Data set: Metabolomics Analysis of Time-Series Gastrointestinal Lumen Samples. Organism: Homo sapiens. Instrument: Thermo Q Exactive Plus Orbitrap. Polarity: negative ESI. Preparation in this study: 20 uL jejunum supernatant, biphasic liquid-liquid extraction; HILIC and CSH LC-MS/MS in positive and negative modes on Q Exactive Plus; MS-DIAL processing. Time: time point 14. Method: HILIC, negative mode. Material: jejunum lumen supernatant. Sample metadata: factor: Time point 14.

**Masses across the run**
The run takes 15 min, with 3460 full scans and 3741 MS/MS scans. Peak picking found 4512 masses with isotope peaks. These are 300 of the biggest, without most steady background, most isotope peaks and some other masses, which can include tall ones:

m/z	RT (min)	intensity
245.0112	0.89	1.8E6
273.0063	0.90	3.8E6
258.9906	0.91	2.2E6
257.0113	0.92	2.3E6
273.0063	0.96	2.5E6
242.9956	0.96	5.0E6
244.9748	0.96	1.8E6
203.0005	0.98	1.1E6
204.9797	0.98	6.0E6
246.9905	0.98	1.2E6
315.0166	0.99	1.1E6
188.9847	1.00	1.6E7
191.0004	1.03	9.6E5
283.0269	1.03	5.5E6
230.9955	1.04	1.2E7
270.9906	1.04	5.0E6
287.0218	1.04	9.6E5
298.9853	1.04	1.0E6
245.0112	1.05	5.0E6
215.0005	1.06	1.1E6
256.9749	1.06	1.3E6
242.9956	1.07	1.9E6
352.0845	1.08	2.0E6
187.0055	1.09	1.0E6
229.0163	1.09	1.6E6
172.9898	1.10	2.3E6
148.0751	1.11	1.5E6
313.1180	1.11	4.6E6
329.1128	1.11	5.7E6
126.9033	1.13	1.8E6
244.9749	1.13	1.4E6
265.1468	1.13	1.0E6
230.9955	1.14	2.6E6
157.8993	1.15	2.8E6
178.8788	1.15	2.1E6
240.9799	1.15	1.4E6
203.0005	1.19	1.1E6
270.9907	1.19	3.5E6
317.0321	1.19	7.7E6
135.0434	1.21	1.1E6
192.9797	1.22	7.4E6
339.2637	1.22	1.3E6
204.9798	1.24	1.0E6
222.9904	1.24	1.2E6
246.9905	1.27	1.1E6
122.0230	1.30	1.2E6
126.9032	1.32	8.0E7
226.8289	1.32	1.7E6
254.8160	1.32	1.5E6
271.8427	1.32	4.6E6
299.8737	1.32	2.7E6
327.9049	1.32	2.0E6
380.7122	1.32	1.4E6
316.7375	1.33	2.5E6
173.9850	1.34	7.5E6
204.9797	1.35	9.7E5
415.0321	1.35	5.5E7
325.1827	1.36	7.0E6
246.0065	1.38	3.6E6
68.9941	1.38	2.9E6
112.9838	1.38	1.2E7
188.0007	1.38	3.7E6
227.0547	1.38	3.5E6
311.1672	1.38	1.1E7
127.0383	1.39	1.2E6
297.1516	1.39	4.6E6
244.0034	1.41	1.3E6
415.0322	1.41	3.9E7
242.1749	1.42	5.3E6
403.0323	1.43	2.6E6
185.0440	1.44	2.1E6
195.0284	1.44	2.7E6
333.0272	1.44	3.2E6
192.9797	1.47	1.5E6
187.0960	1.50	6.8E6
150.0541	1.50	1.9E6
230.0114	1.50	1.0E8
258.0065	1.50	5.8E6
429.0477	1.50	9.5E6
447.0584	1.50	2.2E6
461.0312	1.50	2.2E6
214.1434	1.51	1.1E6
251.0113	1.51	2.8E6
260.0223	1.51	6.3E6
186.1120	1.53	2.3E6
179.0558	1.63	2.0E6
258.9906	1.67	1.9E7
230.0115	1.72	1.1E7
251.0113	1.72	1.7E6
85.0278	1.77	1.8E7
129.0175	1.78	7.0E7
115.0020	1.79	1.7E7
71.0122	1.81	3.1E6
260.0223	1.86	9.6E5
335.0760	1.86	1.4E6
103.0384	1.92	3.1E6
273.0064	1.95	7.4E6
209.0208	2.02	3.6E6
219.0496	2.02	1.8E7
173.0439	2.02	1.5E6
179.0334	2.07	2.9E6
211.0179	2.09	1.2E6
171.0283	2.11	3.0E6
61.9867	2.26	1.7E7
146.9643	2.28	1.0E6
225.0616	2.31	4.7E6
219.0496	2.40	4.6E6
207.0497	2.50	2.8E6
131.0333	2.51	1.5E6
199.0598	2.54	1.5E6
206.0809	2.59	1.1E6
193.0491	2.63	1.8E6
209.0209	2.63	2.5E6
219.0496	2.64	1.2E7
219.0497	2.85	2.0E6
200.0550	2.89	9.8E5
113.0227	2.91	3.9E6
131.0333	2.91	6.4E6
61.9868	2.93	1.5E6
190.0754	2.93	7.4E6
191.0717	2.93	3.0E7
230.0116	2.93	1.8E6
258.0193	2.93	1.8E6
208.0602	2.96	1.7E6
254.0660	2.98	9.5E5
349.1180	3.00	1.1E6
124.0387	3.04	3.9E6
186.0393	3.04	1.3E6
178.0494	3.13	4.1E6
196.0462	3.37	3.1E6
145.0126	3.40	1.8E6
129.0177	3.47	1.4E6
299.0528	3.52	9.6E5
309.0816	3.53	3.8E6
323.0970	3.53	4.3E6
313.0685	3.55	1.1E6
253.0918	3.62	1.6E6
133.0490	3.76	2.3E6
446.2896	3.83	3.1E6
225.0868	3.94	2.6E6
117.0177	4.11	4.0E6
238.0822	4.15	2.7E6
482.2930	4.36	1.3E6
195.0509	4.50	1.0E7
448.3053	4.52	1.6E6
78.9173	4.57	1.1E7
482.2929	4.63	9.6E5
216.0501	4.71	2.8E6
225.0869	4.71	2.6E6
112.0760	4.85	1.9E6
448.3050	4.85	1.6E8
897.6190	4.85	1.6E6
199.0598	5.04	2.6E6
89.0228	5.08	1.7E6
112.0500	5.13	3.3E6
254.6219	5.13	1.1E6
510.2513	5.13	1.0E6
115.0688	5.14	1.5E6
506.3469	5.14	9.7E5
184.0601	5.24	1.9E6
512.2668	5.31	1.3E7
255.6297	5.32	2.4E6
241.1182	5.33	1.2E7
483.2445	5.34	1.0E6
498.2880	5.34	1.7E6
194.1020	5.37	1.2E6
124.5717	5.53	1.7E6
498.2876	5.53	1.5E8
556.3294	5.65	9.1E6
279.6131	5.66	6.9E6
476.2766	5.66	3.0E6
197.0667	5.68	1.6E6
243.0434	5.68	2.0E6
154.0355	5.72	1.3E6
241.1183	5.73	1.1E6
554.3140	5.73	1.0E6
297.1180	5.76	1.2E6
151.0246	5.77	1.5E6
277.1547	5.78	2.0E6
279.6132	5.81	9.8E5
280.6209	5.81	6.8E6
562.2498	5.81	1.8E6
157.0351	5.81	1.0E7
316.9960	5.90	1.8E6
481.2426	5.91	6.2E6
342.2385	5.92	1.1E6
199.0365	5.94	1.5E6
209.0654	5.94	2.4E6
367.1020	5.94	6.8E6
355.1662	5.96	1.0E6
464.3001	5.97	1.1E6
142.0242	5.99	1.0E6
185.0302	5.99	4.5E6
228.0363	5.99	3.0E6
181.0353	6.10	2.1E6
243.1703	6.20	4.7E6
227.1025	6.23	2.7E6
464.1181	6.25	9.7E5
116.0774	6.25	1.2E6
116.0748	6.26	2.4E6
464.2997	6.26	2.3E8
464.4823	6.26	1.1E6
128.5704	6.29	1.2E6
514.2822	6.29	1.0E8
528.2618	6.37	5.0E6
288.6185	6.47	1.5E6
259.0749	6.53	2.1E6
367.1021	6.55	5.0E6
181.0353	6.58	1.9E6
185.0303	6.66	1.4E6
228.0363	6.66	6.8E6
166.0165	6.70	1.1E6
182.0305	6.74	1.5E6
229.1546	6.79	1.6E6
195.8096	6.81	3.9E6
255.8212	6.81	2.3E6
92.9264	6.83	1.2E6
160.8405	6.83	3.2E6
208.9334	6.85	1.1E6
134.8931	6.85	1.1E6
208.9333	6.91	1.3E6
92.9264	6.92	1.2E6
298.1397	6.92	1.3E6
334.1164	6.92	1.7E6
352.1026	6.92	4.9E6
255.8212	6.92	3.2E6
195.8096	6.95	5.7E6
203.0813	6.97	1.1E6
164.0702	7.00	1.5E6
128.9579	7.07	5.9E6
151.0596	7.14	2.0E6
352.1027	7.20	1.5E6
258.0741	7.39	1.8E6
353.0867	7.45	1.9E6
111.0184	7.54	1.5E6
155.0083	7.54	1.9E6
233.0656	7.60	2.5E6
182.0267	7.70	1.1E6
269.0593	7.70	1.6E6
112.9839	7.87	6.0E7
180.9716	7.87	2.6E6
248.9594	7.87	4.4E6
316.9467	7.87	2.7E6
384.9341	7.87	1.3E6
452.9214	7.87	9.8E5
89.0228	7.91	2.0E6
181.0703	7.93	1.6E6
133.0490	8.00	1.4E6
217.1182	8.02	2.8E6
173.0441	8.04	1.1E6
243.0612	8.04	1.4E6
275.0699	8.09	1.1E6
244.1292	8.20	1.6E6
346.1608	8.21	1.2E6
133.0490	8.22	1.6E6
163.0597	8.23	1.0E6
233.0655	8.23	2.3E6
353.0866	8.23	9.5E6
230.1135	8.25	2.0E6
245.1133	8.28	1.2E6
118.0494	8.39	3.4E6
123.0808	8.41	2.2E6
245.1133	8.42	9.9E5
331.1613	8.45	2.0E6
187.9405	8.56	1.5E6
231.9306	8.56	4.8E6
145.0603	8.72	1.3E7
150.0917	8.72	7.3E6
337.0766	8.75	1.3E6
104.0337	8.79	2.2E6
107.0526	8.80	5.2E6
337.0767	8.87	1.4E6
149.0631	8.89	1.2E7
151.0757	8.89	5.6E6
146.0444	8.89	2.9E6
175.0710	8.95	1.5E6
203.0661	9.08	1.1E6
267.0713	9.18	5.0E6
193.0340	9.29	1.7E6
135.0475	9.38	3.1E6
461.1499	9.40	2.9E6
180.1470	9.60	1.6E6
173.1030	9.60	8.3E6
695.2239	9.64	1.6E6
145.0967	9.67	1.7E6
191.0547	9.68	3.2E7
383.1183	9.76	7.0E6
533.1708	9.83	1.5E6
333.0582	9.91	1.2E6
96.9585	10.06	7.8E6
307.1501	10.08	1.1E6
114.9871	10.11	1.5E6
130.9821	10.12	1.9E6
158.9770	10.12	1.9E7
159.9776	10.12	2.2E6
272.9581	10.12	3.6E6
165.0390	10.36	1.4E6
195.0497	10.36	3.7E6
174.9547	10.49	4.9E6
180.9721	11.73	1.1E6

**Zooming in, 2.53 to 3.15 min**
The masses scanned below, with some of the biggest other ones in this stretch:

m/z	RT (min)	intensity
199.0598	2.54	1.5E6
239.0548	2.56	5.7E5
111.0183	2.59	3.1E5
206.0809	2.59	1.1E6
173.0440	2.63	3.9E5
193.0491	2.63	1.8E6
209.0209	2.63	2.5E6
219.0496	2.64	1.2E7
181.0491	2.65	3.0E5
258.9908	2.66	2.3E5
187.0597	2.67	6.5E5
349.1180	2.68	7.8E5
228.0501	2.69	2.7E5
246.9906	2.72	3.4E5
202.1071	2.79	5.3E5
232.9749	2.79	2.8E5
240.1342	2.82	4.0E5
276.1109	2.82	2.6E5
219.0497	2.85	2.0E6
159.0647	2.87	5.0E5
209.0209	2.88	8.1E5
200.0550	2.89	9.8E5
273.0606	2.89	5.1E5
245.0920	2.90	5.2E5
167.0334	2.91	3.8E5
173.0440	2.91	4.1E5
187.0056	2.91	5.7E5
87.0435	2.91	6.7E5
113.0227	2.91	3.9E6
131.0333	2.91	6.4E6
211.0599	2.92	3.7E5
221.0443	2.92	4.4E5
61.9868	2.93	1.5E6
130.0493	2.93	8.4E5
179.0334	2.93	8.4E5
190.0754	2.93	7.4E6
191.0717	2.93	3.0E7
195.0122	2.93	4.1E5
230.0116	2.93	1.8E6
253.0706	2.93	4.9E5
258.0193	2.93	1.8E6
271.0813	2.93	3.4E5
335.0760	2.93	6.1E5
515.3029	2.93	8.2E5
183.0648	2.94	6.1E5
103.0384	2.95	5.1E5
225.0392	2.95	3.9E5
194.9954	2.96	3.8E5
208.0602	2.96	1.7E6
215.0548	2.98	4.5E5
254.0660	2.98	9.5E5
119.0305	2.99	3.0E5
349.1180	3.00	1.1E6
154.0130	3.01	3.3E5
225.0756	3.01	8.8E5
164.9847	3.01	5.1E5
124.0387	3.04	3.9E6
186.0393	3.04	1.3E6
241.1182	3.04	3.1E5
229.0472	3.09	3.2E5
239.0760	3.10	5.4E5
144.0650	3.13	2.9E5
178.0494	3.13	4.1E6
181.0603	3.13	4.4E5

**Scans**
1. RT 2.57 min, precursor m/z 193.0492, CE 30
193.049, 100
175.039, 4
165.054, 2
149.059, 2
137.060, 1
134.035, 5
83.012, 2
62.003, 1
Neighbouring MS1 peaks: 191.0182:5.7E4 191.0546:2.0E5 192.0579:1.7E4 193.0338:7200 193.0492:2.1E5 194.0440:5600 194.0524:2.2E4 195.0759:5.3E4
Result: C10H9O4-; most likely C10H10O4 as [M-H]-. No structure assigned. Estimated probability 0.95.
Peak formulas, by exact mass: m/z 83.012 C4H3O2- | m/z 134.035 C8H6O2-• | m/z 137.060 C8H9O2- (C2O2 lost) | m/z 149.059 C9H9O2- (CO2 lost) | m/z 165.054 C9H9O3- (CO lost) | m/z 175.039 C10H7O3- (H2O lost) | m/z 193.049 C10H9O4- (precursor)

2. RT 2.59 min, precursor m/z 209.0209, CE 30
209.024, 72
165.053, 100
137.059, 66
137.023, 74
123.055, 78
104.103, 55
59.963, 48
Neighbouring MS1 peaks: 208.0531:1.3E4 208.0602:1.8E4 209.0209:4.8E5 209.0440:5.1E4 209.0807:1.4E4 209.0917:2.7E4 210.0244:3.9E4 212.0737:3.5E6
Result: Tentative composition C7H10ClO5-. Another ion of the same compound would help confirm this.

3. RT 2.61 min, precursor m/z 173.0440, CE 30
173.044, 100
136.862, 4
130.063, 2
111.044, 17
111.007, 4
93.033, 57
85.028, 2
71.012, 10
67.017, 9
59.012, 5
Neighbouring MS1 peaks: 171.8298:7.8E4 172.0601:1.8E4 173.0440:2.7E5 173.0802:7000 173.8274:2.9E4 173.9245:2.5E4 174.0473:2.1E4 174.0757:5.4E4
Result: [M-H]- of C7H10O5; a weak lead is shikimic acid, O=C(O)C1=CC(O)C(O)C(O)C1 or something close to it. Estimated probability 0.63.
Peak formulas, by exact mass: m/z 59.012 C2H3O2- | m/z 67.017 C4H3O- | m/z 71.012 C3H3O2- | m/z 85.028 C4H5O2- (C3H4O3 lost) | m/z 93.033 C6H5O- (CH4O4 lost) | m/z 111.007 C5H3O3- (C2H6O2 lost) | m/z 111.044 C6H7O2- (CH2O3 lost) | m/z 173.044 C7H9O5- (precursor)
Chance of each structure for C7H10O5 [M-H]-: shikimic acid, O=C(O)C1=CC(O)C(O)C(O)C1 (0.32) | 4,5,6-trihydroxycyclohex-2-ene-1-carboxylic acid, O=C(O)C1C=CC(O)C(O)C1O (0.08) | something else (0.60)

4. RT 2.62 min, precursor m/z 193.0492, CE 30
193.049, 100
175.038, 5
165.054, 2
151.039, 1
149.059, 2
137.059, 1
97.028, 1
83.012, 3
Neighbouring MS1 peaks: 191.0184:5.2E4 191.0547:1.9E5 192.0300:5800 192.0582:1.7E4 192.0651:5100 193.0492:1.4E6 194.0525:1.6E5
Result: C10H9O4-; most likely C10H10O4 as [M-H]-. No structure assigned. Estimated probability 0.80.
Peak formulas, by exact mass: m/z 83.012 C4H3O2- | m/z 97.028 C5H5O2- (C5H4O2 lost) | m/z 137.059 C8H9O2- (C2O2 lost) | m/z 149.059 C9H9O2- (CO2 lost) | m/z 151.039 C8H7O3- (C2H2O lost) | m/z 165.054 C9H9O3- (CO lost) | m/z 175.038 C10H7O3- (H2O lost) | m/z 193.049 C10H9O4- (precursor)

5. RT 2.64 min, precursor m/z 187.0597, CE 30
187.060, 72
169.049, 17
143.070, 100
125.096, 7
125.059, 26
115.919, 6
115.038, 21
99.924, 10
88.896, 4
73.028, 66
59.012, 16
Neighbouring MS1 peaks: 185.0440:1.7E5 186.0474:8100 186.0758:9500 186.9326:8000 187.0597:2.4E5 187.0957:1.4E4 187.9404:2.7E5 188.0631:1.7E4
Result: C8H11O5-; most likely C8H12O5 as [M-H]-. No structure assigned. Estimated probability 0.91.
Peak formulas, by exact mass: m/z 73.028 C3H5O2- | m/z 115.038 C5H7O3- (C3H4O2 lost) | m/z 125.059 C7H9O2- (CH2O3 lost) | m/z 143.070 C7H11O3- (CO2 lost) | m/z 169.049 C8H9O4- (H2O lost) | m/z 187.060 C8H11O5- (precursor)

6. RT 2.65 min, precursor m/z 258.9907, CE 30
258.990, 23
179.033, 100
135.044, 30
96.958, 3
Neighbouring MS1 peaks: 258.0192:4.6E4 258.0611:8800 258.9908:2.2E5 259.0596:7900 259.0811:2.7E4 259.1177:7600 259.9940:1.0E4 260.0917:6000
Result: C9H7O7S-; most likely C9H8O7S as [M-H]-. No structure assigned. Estimated probability 1.00.
Peak formulas, by exact mass: m/z 135.044 C8H7O2- | m/z 179.033 C9H7O4- (SO3 lost) | m/z 258.990 C9H7O7S- (precursor)

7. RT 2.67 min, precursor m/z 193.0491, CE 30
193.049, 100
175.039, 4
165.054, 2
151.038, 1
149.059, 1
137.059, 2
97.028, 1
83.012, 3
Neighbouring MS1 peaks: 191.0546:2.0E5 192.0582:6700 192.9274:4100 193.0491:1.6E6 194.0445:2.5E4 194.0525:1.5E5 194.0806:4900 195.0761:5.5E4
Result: C10H9O4-; most likely C10H10O4 as [M-H]-. No structure assigned. Estimated probability 0.80.
Peak formulas, by exact mass: m/z 83.012 C4H3O2- | m/z 97.028 C5H5O2- (C5H4O2 lost) | m/z 137.059 C8H9O2- (C2O2 lost) | m/z 149.059 C9H9O2- (CO2 lost) | m/z 151.038 C8H7O3- (C2H2O lost) | m/z 165.054 C9H9O3- (CO lost) | m/z 175.039 C10H7O3- (H2O lost) | m/z 193.049 C10H9O4- (precursor)

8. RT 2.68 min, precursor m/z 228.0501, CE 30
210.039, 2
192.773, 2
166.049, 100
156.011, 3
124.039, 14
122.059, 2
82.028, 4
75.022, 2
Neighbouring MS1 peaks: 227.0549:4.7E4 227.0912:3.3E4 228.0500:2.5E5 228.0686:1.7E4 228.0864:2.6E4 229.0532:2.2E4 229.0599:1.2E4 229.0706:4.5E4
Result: Formula only (level 4): C9H11NO6, [M-H]-.
Peak formulas, by exact mass: m/z 82.028 C4H4NO- | m/z 124.039 C6H6NO2- | m/z 166.049 C8H8NO3- (CH2O3 lost)

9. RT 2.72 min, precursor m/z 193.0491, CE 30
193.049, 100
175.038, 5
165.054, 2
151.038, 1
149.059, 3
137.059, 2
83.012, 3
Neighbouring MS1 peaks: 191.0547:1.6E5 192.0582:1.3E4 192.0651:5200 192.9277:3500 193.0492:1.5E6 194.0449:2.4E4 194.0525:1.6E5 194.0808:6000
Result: Tentative composition C10H9O4-. Estimated probability 0.80.
Peak formulas, by exact mass: m/z 83.012 C4H3O2- | m/z 137.059 C8H9O2- (C2O2 lost) | m/z 149.059 C9H9O2- (CO2 lost) | m/z 151.038 C8H7O3- (C2H2O lost) | m/z 165.054 C9H9O3- (CO lost) | m/z 175.038 C10H7O3- (H2O lost) | m/z 193.049 C10H9O4- (precursor)

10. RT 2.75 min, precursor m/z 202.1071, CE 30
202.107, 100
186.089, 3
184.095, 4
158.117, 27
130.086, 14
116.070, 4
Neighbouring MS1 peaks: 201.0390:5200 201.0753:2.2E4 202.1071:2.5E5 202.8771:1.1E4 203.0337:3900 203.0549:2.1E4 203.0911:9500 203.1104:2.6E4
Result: C9H16NO4-; most likely C9H17NO4 as [M-H]-. No structure assigned. Estimated probability 0.97. Class: Carboxylic acids and derivatives.
Peak formulas, by exact mass: m/z 116.070 C5H10NO2- (C4H6O2 lost) | m/z 130.086 C6H12NO2- (C3H4O2 lost) | m/z 158.117 C8H16NO2- (CO2 lost) | m/z 184.095 C9H14NO3- (H2O lost) | m/z 202.107 C9H16NO4- (precursor)

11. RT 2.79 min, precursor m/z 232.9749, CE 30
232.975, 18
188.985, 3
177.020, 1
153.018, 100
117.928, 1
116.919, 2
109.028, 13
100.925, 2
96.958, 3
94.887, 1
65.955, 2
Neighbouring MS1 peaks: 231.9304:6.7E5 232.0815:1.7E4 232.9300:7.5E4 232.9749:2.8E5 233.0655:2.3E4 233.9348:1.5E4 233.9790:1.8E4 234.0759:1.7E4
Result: C7H5O7S-; most likely C7H6O7S as [M-H]-. No structure assigned. Estimated probability 0.98. Class: Organic sulfuric acids and derivatives.
Peak formulas, by exact mass: m/z 109.028 C6H5O2- | m/z 153.018 C7H5O4- (SO3 lost) | m/z 232.975 C7H5O7S- (precursor)
Chance of each structure for C7H6O7S [M-H]-: 3,5-Dihydroxybenzoic acid sulfate, O=C(O)c1cc(O)cc(OS(=O)(=O)O)c1 (0.37) | 4-Hydroxy-3-(sulfooxy)benzoic acid, O=C(O)c1ccc(O)c(OS(=O)(=O)O)c1 (0.05) | O=C(O)c1ccc(OS(=O)(=O)O)c(O)c1 (0.04) | something else (0.54)

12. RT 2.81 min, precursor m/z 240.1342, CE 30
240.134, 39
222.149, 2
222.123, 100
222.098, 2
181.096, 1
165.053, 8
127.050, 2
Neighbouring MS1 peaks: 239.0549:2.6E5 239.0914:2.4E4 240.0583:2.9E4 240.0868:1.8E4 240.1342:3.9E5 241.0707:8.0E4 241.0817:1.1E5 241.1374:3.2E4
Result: C11H18N3O3-; most likely C11H19N3O3 as [M-H]-. No structure assigned. Estimated probability 0.98. Class: Carboxylic acids and derivatives.
Peak formulas, by exact mass: m/z 222.123 C11H16N3O2- (H2O lost) | m/z 240.134 C11H18N3O3- (precursor)
Chance of each structure for C11H19N3O3 [M-H]-: CC(C)CC1NC(=O)C(CCC(N)=O)NC1=O (0.16) | 3-(5-butan-2-yl-3,6-dioxopiperazin-2-yl)propanamide, CCC(C)C1NC(=O)C(CCC(N)=O)NC1=O (in silico) (0.03) | something else (0.81)

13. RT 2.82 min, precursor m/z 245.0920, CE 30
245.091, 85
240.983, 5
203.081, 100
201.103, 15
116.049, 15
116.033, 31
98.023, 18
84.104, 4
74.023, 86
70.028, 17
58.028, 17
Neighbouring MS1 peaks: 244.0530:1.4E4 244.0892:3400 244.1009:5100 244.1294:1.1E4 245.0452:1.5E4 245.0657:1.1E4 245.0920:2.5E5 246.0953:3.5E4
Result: Putatively N-Acetyltryptophan (C13H14N2O3, [M-H]-): C(c1c[nH]c2ccccc12)C(N=C(C)O)C(=O)O. Class: Carboxylic acids and derivatives.
Peak formulas, by exact mass: m/z 70.028 C3H4NO- | m/z 74.023 C2H4NO2- glycinate | m/z 98.023 C4H4NO2- | m/z 116.033 C4H6NO3- (*C(N=C(C)O)C(=O)O) | m/z 116.049 C8H6N- (*c1c[nH]c2ccccc12) | m/z 203.081 C11H11N2O2- (C2H2O lost) | m/z 245.091 C13H13N2O3- (precursor)

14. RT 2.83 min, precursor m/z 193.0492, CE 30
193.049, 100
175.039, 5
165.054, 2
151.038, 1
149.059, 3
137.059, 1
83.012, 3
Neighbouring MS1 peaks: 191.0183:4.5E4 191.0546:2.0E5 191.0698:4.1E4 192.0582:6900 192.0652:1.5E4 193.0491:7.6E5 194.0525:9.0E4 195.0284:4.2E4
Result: Tentative composition C10H9O4-. Estimated probability 0.80.
Peak formulas, by exact mass: m/z 83.012 C4H3O2- | m/z 137.059 C8H9O2- (C2O2 lost) | m/z 149.059 C9H9O2- (CO2 lost) | m/z 151.038 C8H7O3- (C2H2O lost) | m/z 165.054 C9H9O3- (CO lost) | m/z 175.039 C10H7O3- (H2O lost) | m/z 193.049 C10H9O4- (precursor)

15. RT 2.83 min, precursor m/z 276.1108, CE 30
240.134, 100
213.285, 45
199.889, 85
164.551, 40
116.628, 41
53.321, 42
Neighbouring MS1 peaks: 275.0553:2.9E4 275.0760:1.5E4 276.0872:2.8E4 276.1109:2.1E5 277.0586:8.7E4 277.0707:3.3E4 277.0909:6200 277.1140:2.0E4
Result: Appears at about the same time as scan 12, and together they fit one molecule, C11H19N3O3, as [M-H]- there and [M+Cl]- here. The ion is then C11H19ClN3O3-.

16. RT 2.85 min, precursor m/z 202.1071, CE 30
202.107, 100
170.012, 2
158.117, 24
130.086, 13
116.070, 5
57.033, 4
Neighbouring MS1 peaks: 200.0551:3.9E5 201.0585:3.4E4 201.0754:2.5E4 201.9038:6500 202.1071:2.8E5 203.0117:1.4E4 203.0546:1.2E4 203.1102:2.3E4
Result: C9H16NO4-; most likely C9H17NO4 as [M-H]-. No structure assigned. Estimated probability 0.96.
Peak formulas, by exact mass: m/z 116.070 C5H10NO2- (C4H6O2 lost) | m/z 130.086 C6H12NO2- (C3H4O2 lost) | m/z 158.117 C8H16NO2- (CO2 lost) | m/z 202.107 C9H16NO4- (precursor)

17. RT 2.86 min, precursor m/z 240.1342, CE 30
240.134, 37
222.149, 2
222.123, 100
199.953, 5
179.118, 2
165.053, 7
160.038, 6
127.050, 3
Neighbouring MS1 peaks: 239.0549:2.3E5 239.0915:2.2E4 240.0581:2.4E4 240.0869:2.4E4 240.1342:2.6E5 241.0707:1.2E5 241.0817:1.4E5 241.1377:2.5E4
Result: C11H18N3O3-; most likely C11H19N3O3 as [M-H]-. No structure assigned. Estimated probability 0.98. Class: Carboxylic acids and derivatives.
Peak formulas, by exact mass: m/z 222.123 C11H16N3O2- (H2O lost) | m/z 240.134 C11H18N3O3- (precursor)
Chance of each structure for C11H19N3O3 [M-H]-: CC(C)CC1NC(=O)C(CCC(N)=O)NC1=O (0.16) | 3-(5-butan-2-yl-3,6-dioxopiperazin-2-yl)propanamide, CCC(C)C1NC(=O)C(CCC(N)=O)NC1=O (in silico) (0.03) | something else (0.81)

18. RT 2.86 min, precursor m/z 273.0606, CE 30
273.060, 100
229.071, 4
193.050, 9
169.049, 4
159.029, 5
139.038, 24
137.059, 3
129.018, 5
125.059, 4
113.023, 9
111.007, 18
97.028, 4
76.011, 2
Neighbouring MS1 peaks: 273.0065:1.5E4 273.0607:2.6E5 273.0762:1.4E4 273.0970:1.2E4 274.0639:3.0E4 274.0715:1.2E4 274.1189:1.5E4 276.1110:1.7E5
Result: Ion formula C11H13O8-; adduct and structure open. Estimated probability 0.99.
Peak formulas, by exact mass: m/z 97.028 C5H5O2- | m/z 111.007 C5H3O3- | m/z 113.023 C5H5O3- | m/z 125.059 C7H9O2- | m/z 129.018 C5H5O4- | m/z 137.059 C8H9O2- | m/z 139.038 C7H7O3- | m/z 159.029 C6H7O5- | m/z 169.049 C8H9O4- | m/z 193.050 C10H9O4- (CH4O4 lost) | m/z 229.071 C10H13O6- (CO2 lost) | m/z 273.060 C11H13O8- (precursor)

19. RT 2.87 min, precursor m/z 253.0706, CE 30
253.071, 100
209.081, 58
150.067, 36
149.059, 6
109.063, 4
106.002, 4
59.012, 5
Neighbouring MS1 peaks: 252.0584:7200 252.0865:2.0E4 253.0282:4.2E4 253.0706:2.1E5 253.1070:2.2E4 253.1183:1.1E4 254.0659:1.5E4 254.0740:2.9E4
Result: C12H13O6-; most likely C12H14O6 as [M-H]-. No structure assigned. Estimated probability 0.85.
Peak formulas, by exact mass: m/z 59.012 C2H3O2- | m/z 149.059 C9H9O2- | m/z 150.067 C9H10O2-• | m/z 209.081 C11H13O4- (CO2 lost) | m/z 253.071 C12H13O6- (precursor)
Chance of each structure for C12H14O6 [M-H]-: 2-((3,4-Dimethoxyphenyl)methyl))propanedioic Acid, COc1ccc(CC(C(=O)O)C(=O)O)cc1OC (0.12) | 2-[(2,5-dimethoxyphenyl)methyl]propanedioic acid, COc1ccc(OC)c(CC(C(=O)O)C(=O)O)c1 (0.04) | 6-(carboxymethyl)-2,4-dimethoxy-3-methylbenzoic acid, COc1cc(CC(=O)O)c(C(=O)O)c(OC)c1C (0.04) | something else (0.80)

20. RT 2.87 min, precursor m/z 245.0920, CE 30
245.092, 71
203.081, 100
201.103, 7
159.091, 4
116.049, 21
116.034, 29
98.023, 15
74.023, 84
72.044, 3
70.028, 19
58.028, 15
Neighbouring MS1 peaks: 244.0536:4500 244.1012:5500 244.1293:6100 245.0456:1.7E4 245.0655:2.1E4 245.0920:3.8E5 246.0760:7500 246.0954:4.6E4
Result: C13H14N2O3, seen as [M-H]-. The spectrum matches N-Acetyltryptophan, CC(O)=NC(Cc1c[nH]c2ccccc12)C(=O)O (MSI level 2). Isomers are not excluded. Compound class: Organic acids and derivatives > Carboxylic acids and derivatives.
Peak formulas, by exact mass: m/z 58.028 C2H4NO- | m/z 70.028 C3H4NO- | m/z 72.044 C3H6NO- | m/z 74.023 C2H4NO2- glycinate | m/z 98.023 C4H4NO2- | m/z 116.034 C4H6NO3- (*C(N=C(C)O)C(=O)O) | m/z 116.049 C8H6N- (*c1c[nH]c2ccccc12) | m/z 159.091 C10H11N2- (C3H2O3 lost) | m/z 203.081 C11H11N2O2- (C2H2O lost) | m/z 245.092 C13H13N2O3- (precursor)

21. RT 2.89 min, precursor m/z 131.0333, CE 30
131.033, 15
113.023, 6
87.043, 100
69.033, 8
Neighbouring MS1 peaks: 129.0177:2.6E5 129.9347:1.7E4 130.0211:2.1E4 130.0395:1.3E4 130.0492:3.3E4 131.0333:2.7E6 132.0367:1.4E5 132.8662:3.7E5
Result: Ion formula C5H7O4-; adduct and structure open. Estimated probability 1.00.
Peak formulas, by exact mass: m/z 69.033 C4H5O- (CH2O3 lost) | m/z 87.043 C4H7O2- (CO2 lost) | m/z 113.023 C5H5O3- (H2O lost) | m/z 131.033 C5H7O4- (precursor)

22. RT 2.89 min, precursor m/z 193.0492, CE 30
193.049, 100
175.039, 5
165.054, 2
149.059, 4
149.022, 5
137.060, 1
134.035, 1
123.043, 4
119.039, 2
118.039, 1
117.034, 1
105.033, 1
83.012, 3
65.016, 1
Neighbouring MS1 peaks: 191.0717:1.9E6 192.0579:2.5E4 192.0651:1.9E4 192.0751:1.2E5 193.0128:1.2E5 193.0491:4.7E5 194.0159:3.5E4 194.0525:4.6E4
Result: Tentative composition C10H9O4-. Estimated probability 0.80.
Peak formulas, by exact mass: m/z 83.012 C4H3O2- | m/z 105.033 C7H5O- (C3H4O3 lost) | m/z 117.034 C8H5O- (C2H4O3 lost) | m/z 123.043 C7H7O2- (C3H2O2 lost) | m/z 134.035 C8H6O2-• | m/z 137.060 C8H9O2- (C2O2 lost) | m/z 149.022 C8H5O3- (C2H4O lost) | m/z 149.059 C9H9O2- (CO2 lost) | m/z 165.054 C9H9O3- (CO lost) | m/z 175.039 C10H7O3- (H2O lost) | m/z 193.049 C10H9O4- (precursor)

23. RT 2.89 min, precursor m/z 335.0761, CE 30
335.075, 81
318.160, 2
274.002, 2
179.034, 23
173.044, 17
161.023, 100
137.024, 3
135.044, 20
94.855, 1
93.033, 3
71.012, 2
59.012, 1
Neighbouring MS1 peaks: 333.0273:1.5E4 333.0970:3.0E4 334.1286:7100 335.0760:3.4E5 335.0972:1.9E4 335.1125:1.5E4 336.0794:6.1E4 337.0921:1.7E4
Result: Tentative composition C16H15O8-. Estimated probability 0.87. Class: Cinnamic acids and derivatives.
Peak formulas, by exact mass: m/z 135.044 C8H7O2- | m/z 161.023 C9H5O3- | m/z 173.044 C7H9O5- | m/z 179.034 C9H7O4- | m/z 335.075 C16H15O8- (precursor)

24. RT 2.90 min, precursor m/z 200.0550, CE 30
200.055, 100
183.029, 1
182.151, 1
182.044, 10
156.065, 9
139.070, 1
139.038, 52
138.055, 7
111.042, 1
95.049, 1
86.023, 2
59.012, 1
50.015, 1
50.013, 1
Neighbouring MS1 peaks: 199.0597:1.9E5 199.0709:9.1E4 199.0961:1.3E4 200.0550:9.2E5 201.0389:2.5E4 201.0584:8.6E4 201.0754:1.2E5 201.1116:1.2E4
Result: C8H10NO5-; most likely C8H11NO5 as [M-H]-. No structure assigned. Estimated probability 0.74.
Peak formulas, by exact mass: m/z 138.055 C7H8NO2- (CH2O3 lost) | m/z 139.038 C7H7O3- (CH3NO2 lost) | m/z 156.065 C7H10NO3- (CO2 lost) | m/z 182.044 C8H8NO4- (H2O lost) | m/z 200.055 C8H10NO5- (precursor)

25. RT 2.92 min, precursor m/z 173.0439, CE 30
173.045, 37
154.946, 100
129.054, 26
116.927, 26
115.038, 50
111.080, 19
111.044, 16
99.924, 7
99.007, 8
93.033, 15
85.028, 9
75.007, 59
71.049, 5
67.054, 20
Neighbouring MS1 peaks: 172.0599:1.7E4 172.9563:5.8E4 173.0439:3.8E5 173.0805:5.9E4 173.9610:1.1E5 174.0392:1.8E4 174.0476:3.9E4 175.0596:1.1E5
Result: Tentative composition C7H9O5-. This scan alone may not settle the call. Estimated probability 0.90.
Peak formulas, by exact mass: m/z 67.054 C5H7- | m/z 71.049 C4H7O- | m/z 75.007 C2H3O3- (C5H6O2 lost) | m/z 85.028 C4H5O2- (C3H4O3 lost) | m/z 93.033 C6H5O- (CH4O4 lost) | m/z 99.007 C4H3O3- (C3H6O2 lost) | m/z 111.044 C6H7O2- (CH2O3 lost) | m/z 115.038 C5H7O3- (C2H2O2 lost) | m/z 129.054 C6H9O3- (CO2 lost) | m/z 173.045 C7H9O5- (precursor)

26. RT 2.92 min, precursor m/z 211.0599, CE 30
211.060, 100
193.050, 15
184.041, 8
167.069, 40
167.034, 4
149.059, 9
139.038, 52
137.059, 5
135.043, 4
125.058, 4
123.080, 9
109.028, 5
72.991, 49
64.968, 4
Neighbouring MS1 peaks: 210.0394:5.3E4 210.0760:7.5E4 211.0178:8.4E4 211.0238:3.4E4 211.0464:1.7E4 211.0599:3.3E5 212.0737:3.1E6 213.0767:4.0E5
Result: Tentative composition C10H11O5-. Estimated probability 0.89.
Peak formulas, by exact mass: m/z 72.991 C2HO3- | m/z 109.028 C6H5O2- | m/z 123.080 C8H11O- (C2O4 lost) | m/z 135.043 C8H7O2- (C2H4O3 lost) | m/z 137.059 C8H9O2- (C2H2O3 lost) | m/z 139.038 C7H7O3- (C3H4O2 lost) | m/z 149.059 C9H9O2- (CH2O3 lost) | m/z 167.034 C8H7O4- (C2H4O lost) | m/z 167.069 C9H11O3- (CO2 lost) | m/z 193.050 C10H9O4- (H2O lost) | m/z 211.060 C10H11O5- (precursor)

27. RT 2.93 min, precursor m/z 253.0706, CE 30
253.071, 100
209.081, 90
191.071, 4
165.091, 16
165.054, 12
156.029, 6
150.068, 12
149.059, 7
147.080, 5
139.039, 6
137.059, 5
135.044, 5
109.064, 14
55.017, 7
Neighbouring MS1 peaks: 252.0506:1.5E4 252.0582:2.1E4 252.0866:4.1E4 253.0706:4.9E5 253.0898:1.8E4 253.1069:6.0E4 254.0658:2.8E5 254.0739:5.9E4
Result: Level 3: related to the [M-H]- ion of 4-(2-methyl-6-oxopyran-3-yl)butanoic acid, Cc1oc(=O)ccc1CCCC(=O)O, with +C2H2O2 (+58.0055 Da). 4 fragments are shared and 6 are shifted. Formula C12H14O6, [M-H]-. The formula is firmer than the structure.
Peak formulas, by exact mass: m/z 109.064 C7H9O- | m/z 135.044 C8H7O2- | m/z 137.059 C8H9O2- | m/z 139.039 C7H7O3- | m/z 149.059 C9H9O2- | m/z 165.054 C9H9O3- (C3H4O3 lost) | m/z 165.091 C10H13O2- (C2O4 lost) | m/z 209.081 C11H13O4- (CO2 lost) | m/z 253.071 C12H13O6- (precursor)

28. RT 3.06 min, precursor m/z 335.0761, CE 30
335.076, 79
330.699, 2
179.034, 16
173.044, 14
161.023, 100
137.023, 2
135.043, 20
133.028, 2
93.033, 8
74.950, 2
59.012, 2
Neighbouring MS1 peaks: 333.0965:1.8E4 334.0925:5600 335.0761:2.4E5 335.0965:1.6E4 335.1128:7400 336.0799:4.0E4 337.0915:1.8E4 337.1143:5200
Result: C16H15O8-; most likely C16H16O8 as [M-H]-. No structure assigned. Estimated probability 0.87. Class: Cinnamic acids and derivatives.
Peak formulas, by exact mass: m/z 93.033 C6H5O- | m/z 135.043 C8H7O2- | m/z 161.023 C9H5O3- | m/z 173.044 C7H9O5- | m/z 179.034 C9H7O4- | m/z 335.076 C16H15O8- (precursor)
Chance of each structure for C16H16O8 [M-H]-: 3-Caffeoylquinic acid lactone, O=C(C=Cc1ccc(O)c(O)c1)OC1CC2(O)CC(OC2=O)C1O (0.10) | 4-Caffeoyl-1,5-quinide, O=C(C=Cc1ccc(O)c(O)c1)OC1C(O)CC2(O)CC1OC2=O (0.09) | 4-o-caffeoylshikimic acid, O=C(C=Cc1ccc(O)c(O)c1)OC1C(O)C=C(C(=O)O)CC1O (0.04) | Dactylifric acid, O=C(C=Cc1ccc(O)c(O)c1)OC1C=C(C(=O)O)CC(O)C1O (0.04) | O=C(C=Cc1ccc(O)c(O)c1)OC1CC2(O)CC(O)C1OC2=O (0.03) | something else (0.70)

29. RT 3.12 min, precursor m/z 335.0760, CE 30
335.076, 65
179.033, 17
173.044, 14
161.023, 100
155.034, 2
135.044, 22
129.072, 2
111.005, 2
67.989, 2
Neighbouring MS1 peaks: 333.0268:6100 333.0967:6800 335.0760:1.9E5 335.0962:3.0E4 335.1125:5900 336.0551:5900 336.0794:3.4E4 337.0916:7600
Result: C16H15O8-; most likely C16H16O8 as [M-H]-. No structure assigned. Estimated probability 0.87.
Peak formulas, by exact mass: m/z 135.044 C8H7O2- | m/z 161.023 C9H5O3- | m/z 173.044 C7H9O5- | m/z 179.033 C9H7O4- | m/z 335.076 C16H15O8- (precursor)
Chance of each structure for C16H16O8 [M-H]-: 3-Caffeoylquinic acid lactone, O=C(C=Cc1ccc(O)c(O)c1)OC1CC2(O)CC(OC2=O)C1O (0.10) | 4-Caffeoyl-1,5-quinide, O=C(C=Cc1ccc(O)c(O)c1)OC1C(O)CC2(O)CC1OC2=O (0.09) | 4-o-caffeoylshikimic acid, O=C(C=Cc1ccc(O)c(O)c1)OC1C(O)C=C(C(=O)O)CC1O (0.04) | Dactylifric acid, O=C(C=Cc1ccc(O)c(O)c1)OC1C=C(C(=O)O)CC(O)C1O (0.04) | O=C(C=Cc1ccc(O)c(O)c1)OC1CC2(O)CC(O)C1OC2=O (0.03) | something else (0.70)

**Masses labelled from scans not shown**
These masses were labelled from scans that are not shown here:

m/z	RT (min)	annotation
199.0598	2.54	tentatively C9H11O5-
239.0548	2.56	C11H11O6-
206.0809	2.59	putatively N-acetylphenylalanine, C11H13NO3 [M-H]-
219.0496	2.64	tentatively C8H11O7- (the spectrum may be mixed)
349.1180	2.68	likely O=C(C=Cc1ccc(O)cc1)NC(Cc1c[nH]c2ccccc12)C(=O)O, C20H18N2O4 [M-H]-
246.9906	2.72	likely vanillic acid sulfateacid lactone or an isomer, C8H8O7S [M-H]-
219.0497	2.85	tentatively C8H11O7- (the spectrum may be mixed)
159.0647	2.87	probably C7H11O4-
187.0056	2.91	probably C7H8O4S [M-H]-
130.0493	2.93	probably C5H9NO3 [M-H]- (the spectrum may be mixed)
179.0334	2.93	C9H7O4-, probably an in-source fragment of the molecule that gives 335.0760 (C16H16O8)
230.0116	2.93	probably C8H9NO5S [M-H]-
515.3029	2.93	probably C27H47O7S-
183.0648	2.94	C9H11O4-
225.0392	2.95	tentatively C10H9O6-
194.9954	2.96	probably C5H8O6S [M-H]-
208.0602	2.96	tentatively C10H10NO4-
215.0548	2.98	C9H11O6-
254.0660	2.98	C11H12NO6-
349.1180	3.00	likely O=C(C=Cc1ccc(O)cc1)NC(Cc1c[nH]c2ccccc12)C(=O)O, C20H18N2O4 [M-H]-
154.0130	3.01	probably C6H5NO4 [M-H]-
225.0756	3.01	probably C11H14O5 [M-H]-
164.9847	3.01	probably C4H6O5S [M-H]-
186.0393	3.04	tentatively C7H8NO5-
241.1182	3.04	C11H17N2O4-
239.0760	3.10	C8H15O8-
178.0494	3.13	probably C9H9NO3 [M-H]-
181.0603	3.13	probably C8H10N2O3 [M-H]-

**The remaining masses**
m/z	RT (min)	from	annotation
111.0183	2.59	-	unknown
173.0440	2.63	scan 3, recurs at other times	tentatively shikimic acid or an isomer, C7H10O5 [M-H]- (perhaps background, or a peak's tail)
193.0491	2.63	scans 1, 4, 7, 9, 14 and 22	probably C10H10O4 [M-H]-
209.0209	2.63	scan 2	tentatively C7H10ClO5-
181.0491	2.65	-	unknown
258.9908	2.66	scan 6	probably C9H8O7S [M-H]-
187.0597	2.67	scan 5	probably C8H12O5 [M-H]-
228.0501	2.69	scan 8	probably C9H11NO6 [M-H]-
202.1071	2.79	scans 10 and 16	probably C9H17NO4 [M-H]-
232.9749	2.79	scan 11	probably C7H6O7S [M-H]-
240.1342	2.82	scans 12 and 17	probably C11H19N3O3 [M-H]-
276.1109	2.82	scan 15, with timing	probably [M+Cl]- of the molecule that gives 240.1342 (C11H19N3O3)
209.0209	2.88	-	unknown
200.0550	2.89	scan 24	probably C8H11NO5 [M-H]-
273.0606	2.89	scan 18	C11H13O8-
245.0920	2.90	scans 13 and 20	putatively N-Acetyltryptophan, C13H14N2O3 [M-H]-
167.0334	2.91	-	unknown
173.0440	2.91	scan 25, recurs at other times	tentatively C7H9O5- (perhaps background, or a peak's tail)
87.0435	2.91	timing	probably an in-source fragment of the molecule that gives 131.0333 (C5H7O4-)
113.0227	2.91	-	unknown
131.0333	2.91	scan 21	C5H7O4-
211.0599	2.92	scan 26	tentatively C10H11O5-
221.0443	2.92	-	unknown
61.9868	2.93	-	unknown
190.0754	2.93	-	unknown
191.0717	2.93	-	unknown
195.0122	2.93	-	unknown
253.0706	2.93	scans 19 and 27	probably C12H14O6 [M-H]-
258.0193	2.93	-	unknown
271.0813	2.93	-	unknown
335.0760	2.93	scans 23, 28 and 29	probably C16H16O8 [M-H]-
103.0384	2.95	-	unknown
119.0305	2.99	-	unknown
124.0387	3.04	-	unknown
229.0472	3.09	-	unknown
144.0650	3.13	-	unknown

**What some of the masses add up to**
- At 2.82 min, 2 masses probably come from one molecule, C11H19N3O3: 240.1342 [M-H]- and 276.1109 [M+Cl]-.
- At 2.93 min, 2 masses probably come from one molecule, C16H16O8: 335.0760 [M-H]- and 179.0334 fragment.